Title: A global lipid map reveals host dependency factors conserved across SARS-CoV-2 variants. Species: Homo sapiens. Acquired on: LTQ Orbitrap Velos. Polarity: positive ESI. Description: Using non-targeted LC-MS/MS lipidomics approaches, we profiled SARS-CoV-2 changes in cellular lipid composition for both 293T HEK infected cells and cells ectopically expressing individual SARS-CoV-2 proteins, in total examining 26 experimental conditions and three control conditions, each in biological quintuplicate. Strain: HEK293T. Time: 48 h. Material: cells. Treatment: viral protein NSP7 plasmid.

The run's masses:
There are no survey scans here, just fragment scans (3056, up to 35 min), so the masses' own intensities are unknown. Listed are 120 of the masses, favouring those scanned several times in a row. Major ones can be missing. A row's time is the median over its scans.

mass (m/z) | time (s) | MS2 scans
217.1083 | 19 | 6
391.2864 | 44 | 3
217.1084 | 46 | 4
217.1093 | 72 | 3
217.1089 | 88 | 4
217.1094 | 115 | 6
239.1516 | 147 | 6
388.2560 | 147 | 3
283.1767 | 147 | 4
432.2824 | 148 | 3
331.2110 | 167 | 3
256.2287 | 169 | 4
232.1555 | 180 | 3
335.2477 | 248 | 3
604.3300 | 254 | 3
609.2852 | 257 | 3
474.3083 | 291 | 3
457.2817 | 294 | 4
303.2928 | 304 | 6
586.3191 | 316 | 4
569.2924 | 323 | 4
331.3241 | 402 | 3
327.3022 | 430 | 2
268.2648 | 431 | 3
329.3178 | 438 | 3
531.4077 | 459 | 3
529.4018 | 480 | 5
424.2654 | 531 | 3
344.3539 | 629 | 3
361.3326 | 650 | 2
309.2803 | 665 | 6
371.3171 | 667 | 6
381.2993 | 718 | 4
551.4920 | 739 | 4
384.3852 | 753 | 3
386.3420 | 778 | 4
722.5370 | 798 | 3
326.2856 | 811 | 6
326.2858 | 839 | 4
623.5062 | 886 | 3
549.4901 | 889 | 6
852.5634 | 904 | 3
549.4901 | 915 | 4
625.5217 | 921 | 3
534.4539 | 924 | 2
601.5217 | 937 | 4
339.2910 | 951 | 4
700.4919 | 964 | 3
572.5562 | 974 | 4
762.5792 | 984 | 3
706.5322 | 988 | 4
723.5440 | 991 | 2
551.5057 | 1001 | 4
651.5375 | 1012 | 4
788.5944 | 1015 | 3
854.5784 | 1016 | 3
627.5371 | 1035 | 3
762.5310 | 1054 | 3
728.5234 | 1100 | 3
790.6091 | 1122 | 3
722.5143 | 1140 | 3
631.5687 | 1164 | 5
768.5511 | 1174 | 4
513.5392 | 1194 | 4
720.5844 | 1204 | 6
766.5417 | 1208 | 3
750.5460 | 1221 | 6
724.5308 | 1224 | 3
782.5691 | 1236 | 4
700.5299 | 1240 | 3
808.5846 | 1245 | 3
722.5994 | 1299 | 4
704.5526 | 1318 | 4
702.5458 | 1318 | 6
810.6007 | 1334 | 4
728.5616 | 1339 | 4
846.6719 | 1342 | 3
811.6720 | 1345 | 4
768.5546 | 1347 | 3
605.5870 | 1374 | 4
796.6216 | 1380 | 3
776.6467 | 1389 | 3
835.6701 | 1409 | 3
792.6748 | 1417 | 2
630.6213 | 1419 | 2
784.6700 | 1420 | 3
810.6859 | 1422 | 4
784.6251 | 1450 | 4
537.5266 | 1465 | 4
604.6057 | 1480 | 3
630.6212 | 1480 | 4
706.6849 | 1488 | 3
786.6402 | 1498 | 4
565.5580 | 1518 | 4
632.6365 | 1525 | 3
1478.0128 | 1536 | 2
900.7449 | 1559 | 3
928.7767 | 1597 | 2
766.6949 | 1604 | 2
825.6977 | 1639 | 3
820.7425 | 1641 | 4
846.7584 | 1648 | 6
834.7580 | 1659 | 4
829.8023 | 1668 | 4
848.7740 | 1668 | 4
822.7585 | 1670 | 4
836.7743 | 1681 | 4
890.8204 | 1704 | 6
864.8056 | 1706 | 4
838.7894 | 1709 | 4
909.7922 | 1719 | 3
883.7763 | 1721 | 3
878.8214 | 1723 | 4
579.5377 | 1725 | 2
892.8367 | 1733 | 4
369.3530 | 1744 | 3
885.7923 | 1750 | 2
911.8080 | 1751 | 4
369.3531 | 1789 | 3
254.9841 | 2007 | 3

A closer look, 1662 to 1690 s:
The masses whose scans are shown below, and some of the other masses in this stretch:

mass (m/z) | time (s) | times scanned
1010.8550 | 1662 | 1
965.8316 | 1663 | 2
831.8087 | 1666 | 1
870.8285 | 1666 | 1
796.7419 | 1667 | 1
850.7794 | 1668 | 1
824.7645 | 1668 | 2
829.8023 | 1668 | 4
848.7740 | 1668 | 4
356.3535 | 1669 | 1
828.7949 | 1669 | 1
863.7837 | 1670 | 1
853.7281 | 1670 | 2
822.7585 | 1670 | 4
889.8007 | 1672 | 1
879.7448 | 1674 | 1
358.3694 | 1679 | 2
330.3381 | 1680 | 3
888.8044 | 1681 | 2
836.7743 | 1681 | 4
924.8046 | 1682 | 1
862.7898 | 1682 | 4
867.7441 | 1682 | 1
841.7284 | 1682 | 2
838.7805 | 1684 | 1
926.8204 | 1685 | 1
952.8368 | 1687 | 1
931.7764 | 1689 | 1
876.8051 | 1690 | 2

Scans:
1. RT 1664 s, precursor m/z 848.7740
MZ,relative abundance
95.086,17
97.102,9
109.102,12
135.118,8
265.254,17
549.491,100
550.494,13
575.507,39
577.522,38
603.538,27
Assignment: triacylglycerol; TG 50:2; C53H98O6; [M+NH4]+.
Annotated peaks: m/z 95.086 C7H11+; m/z 97.102 C7H13+; m/z 109.102 C8H13+; m/z 135.118 C10H15+; m/z 265.254 C18H33O+; m/z 549.491 C35H65O4+; m/z 575.507 C37H67O4+; m/z 577.522 C37H69O4+; m/z 603.538 C39H71O4+

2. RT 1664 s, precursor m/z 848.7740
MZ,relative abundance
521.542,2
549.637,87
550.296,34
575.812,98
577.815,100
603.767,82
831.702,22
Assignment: Tentative composition C53H102NO6+. A better scan would help confirm this. Some main peaks are unassigned, so the spectrum may be mixed.

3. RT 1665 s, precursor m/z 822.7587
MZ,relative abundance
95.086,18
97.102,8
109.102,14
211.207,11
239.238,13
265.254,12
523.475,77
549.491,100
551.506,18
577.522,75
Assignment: [M+NH4]+ of TG 48:1, C51H96O6 (rule-based lipid annotation).
Annotated peaks: m/z 95.086 C7H11+; m/z 97.102 C7H13+; m/z 109.102 C8H13+; m/z 211.207 C14H27O+; m/z 239.238 C16H31O+; m/z 265.254 C18H33O+; m/z 523.475 C33H63O4+; m/z 549.491 C35H65O4+; m/z 551.506 C35H67O4+; m/z 577.522 C37H69O4+

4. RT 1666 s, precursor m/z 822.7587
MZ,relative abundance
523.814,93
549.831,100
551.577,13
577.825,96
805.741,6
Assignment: Tentative composition C51H100NO6+. A better scan would help confirm this. Some main peaks are unassigned, so the spectrum may be mixed.

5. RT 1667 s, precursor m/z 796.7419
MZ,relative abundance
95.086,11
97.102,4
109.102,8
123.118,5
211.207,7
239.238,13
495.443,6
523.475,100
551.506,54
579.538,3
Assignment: triacylglycerol; TG 46:0; C49H94O6; [M+NH4]+. Sum composition; the individual chains are not resolved.
Annotated peaks: m/z 95.086 C7H11+; m/z 97.102 C7H13+; m/z 109.102 C8H13+; m/z 123.118 C9H15+; m/z 211.207 C14H27O+; m/z 239.238 C16H31O+; m/z 495.443 C31H59O4+; m/z 523.475 C33H63O4+; m/z 551.506 C35H67O4+

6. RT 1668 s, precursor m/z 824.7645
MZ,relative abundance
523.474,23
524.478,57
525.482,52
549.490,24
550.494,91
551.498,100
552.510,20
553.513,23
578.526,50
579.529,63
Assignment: Tentative composition C51H100NO6+. The selected precursor is its M+2 isotope peak.

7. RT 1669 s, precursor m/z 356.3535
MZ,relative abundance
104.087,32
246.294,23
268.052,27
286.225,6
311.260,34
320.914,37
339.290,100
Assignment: Tentative composition C22H46NO2+.

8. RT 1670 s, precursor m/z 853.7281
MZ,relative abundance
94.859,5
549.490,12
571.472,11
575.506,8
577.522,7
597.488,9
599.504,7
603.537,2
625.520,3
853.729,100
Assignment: Elutes with scan 1, and together they fit one molecule, C53H98O6, as [M+NH4]+ there and [M+Na]+ here. So this ion is probably C53H98NaO6+.
Annotated peaks: m/z 549.490 C35H65O4+; m/z 571.472 C35H64NaO4+; m/z 577.522 C37H69O4+; m/z 597.488 C37H66NaO4+; m/z 599.504 C37H68NaO4+; m/z 625.520 C39H70NaO4+; m/z 853.729 precursor

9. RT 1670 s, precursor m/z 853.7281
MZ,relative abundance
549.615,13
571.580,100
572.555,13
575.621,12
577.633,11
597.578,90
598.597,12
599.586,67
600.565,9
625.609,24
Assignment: Elutes with scan 1, and together they fit one molecule, C53H98O6, as [M+NH4]+ there and [M+Na]+ here. The ion is then C53H98NaO6+.

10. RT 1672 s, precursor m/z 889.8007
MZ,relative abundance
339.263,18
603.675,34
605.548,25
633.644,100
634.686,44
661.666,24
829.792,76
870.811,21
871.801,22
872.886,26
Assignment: Ion formula C55H105N2O6+; adduct and structure open. Another ion of the same compound would help confirm this. Confidence 0.97.
Annotated peaks: m/z 605.548 C34H73N2O6+; m/z 661.666 C43H85N2O2+; m/z 829.792 C54H103NO4+•

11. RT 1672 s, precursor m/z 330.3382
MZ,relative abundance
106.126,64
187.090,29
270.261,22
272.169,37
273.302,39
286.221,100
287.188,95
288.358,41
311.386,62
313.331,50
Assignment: Tentative composition C20H44NO2+. Some main peaks are unassigned, so the spectrum may be mixed.

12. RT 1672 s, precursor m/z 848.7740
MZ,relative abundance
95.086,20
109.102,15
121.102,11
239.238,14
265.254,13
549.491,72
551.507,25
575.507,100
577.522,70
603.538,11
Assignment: Lipid: TG 50:2 (C53H98O6, [M+NH4]+).
Annotated peaks: m/z 95.086 C7H11+; m/z 109.102 C8H13+; m/z 121.102 C9H13+; m/z 239.238 C16H31O+; m/z 265.254 C18H33O+; m/z 549.491 C35H65O4+; m/z 551.507 C35H67O4+; m/z 575.507 C37H67O4+; m/z 577.522 C37H69O4+; m/z 603.538 C39H71O4+

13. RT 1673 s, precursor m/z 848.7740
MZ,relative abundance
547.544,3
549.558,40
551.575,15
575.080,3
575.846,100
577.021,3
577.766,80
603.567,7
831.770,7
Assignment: Tentative composition C53H102NO6+.

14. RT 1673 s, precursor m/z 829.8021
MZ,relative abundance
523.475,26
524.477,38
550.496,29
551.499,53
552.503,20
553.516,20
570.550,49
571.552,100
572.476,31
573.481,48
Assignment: No formula scored well. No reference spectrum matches.

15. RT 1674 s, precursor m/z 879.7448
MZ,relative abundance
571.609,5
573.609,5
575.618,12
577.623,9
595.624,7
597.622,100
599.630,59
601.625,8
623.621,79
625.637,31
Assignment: Ion formula C55H100NaO6+; adduct and structure open. A better scan would help confirm this.

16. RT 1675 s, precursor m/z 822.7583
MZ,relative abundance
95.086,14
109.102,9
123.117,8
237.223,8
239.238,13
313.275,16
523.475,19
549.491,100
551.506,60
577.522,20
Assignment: Level 3: TG 48:1 | C51H96O6 | [M+NH4]+.
Annotated peaks: m/z 95.086 C7H11+; m/z 109.102 C8H13+; m/z 123.117 C9H15+; m/z 237.223 C16H29O+; m/z 239.238 C16H31O+; m/z 313.275 C19H37O3+; m/z 523.475 C33H63O4+; m/z 549.491 C35H65O4+; m/z 551.506 C35H67O4+; m/z 577.522 C37H69O4+

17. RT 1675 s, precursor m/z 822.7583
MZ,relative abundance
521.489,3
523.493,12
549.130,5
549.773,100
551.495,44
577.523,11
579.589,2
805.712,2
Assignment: Tentative composition C51H100NO6+. Some main peaks are unassigned, so the spectrum may be mixed.

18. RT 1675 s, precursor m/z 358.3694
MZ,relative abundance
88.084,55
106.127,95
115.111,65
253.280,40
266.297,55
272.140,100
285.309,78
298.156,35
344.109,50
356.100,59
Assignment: Tentative composition C22H48NO2+. A better scan would help confirm this.

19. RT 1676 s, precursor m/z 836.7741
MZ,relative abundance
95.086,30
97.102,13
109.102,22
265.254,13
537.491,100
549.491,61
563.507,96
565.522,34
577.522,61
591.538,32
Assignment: Level 3: TG 49:1 | C52H98O6 | [M+NH4]+.
Annotated peaks: m/z 95.086 C7H11+; m/z 97.102 C7H13+; m/z 109.102 C8H13+; m/z 265.254 C18H33O+; m/z 537.491 C34H65O4+; m/z 549.491 C35H65O4+; m/z 563.507 C36H67O4+; m/z 565.522 C36H69O4+; m/z 577.522 C37H69O4+; m/z 591.538 C38H71O4+

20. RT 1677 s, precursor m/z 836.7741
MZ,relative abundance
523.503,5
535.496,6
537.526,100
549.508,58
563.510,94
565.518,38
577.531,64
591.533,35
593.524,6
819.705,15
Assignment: Level 3: TG 49:1 | C52H98O6 | [M+NH4]+.
Annotated peaks: m/z 537.526 C35H69O3+

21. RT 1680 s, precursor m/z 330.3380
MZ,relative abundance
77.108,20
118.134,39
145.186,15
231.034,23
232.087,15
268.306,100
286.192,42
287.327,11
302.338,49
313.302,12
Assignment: Tentative composition C20H44NO2+. Some main peaks are unassigned, so the spectrum may be mixed.

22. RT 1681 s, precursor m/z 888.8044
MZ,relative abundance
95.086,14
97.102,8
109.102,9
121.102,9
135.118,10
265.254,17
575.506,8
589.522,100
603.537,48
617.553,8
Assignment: Level 3: TG 53:3 | C56H102O6 | [M+NH4]+.
Annotated peaks: m/z 95.086 C7H11+; m/z 97.102 C7H13+; m/z 109.102 C8H13+; m/z 121.102 C9H13+; m/z 135.118 C10H15+; m/z 265.254 C18H33O+; m/z 575.506 C37H67O4+; m/z 589.522 C38H69O4+; m/z 603.537 C39H71O4+; m/z 617.553 C40H73O4+

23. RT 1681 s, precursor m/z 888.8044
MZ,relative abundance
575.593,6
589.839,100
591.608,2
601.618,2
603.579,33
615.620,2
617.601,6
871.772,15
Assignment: Ion formula C56H106NO6+; adduct and structure open. A better scan would help confirm this. Some main peaks are unassigned, so the spectrum may be mixed.

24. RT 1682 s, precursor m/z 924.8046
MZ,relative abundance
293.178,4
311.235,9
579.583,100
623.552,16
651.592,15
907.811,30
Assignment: Tentative composition C59H106NO6+.

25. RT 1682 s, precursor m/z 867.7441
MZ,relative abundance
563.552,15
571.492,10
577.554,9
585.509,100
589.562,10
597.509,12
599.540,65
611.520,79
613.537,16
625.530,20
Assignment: Ion formula C54H100NaO6+; adduct and structure open. A better scan would help confirm this.

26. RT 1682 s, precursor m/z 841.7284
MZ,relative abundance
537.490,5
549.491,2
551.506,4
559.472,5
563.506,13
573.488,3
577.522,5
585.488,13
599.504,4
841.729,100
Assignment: Appears at about the same time as scan 19, and the two masses fit one molecule, C52H98O6, as [M+NH4]+ there and [M+Na]+ here. The ion is then C52H98NaO6+.
Annotated peaks: m/z 537.490 C34H65O4+; m/z 549.491 C35H65O4+; m/z 551.506 C35H67O4+; m/z 559.472 C34H64NaO4+; m/z 563.506 C36H67O4+; m/z 573.488 C35H66NaO4+; m/z 577.522 C37H69O4+; m/z 585.488 C36H66NaO4+; m/z 599.504 C37H68NaO4+; m/z 841.729 precursor

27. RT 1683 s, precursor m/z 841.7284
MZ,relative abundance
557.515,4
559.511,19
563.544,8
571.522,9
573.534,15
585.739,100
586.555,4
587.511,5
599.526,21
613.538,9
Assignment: Elutes with scan 19, and the two masses fit one molecule, C52H98O6, as [M+NH4]+ there and [M+Na]+ here. So this ion is probably C52H98NaO6+.

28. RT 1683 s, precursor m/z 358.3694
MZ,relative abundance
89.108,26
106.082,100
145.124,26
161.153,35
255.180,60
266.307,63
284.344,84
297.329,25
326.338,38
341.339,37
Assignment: Tentative composition C22H48NO2+.

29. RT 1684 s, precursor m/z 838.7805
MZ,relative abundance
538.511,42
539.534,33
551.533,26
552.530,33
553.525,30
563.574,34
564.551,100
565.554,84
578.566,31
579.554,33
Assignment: Tentative composition C52H102NO6+. The selected precursor is its M+2 isotope peak.

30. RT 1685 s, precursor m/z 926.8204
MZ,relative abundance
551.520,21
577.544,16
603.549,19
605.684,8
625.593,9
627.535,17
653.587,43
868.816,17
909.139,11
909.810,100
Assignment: Ion formula C59H108NO6+; adduct and structure open.

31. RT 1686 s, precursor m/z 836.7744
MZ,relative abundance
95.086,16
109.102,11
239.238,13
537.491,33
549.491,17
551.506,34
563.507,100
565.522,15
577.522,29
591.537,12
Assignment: [M+NH4]+ of TG 49:1, C52H98O6 (rule-based lipid annotation).
Annotated peaks: m/z 95.086 C7H11+; m/z 109.102 C8H13+; m/z 239.238 C16H31O+; m/z 537.491 C34H65O4+; m/z 549.491 C35H65O4+; m/z 551.506 C35H67O4+; m/z 563.507 C36H67O4+; m/z 565.522 C36H69O4+; m/z 577.522 C37H69O4+; m/z 591.537 C38H71O4+

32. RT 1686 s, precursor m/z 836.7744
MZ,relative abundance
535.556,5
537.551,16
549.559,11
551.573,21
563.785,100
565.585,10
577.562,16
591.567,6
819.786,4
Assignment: Tentative composition C52H102NO6+. A better scan would help confirm this. Some main peaks are unassigned, so the spectrum may be mixed.

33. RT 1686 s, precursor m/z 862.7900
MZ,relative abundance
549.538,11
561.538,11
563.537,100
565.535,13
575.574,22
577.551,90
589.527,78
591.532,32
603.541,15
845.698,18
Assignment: Tentative composition C54H104NO6+.

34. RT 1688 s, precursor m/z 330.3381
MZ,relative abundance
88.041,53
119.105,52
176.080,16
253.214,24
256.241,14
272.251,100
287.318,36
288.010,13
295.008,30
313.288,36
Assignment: Tentative composition C20H44NO2+. Some main peaks are unassigned, so the spectrum may be mixed.

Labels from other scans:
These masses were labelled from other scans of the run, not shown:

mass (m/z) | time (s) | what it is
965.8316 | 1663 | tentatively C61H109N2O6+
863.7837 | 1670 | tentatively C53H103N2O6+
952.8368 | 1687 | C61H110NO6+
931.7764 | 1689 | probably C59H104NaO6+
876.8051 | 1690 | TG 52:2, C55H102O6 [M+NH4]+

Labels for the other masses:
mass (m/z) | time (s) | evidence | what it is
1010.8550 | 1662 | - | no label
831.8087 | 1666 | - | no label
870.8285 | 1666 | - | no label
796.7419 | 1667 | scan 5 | TG 46:0, C49H94O6 [M+NH4]+
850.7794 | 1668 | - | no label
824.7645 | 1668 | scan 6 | perhaps an isotope peak of C51H100NO6+
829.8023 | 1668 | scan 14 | no label
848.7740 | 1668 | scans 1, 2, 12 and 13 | TG 50:2, C53H98O6 [M+NH4]+
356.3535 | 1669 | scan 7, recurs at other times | tentatively C22H46NO2+ (perhaps background, or a peak's tail)
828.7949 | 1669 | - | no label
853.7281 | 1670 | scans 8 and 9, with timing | probably [M+Na]+ of the molecule that gives 848.7740 (TG 50:2)
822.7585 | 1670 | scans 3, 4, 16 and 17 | TG 48:1, C51H96O6 [M+NH4]+
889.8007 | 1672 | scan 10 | probably C55H105N2O6+
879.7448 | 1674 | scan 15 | probably C55H100NaO6+
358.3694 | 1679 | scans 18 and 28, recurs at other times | tentatively C22H48NO2+ (perhaps background, or a peak's tail)
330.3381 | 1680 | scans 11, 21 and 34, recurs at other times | tentatively C20H44NO2+ (the spectrum may be mixed) (perhaps background, or a peak's tail)
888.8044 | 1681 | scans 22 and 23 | TG 53:3, C56H102O6 [M+NH4]+
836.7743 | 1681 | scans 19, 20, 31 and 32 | TG 49:1, C52H98O6 [M+NH4]+
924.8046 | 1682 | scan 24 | tentatively C59H106NO6+
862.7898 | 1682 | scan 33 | tentatively C54H104NO6+
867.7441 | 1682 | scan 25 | probably C54H100NaO6+
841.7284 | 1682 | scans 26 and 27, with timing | probably [M+Na]+ of the molecule that gives 836.7743 (TG 49:1)
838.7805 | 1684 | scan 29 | perhaps an isotope peak of C52H102NO6+
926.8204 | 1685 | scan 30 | probably C59H108NO6+

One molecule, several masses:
- At 1668 s, 2 masses probably come from one molecule, TG 50:2 (C53H98O6): 848.7740 [M+NH4]+ and 853.7281 [M+Na]+.
- At 1681 s, 2 masses probably come from one molecule, TG 49:1 (C52H98O6): 836.7743 [M+NH4]+ and 841.7284 [M+Na]+.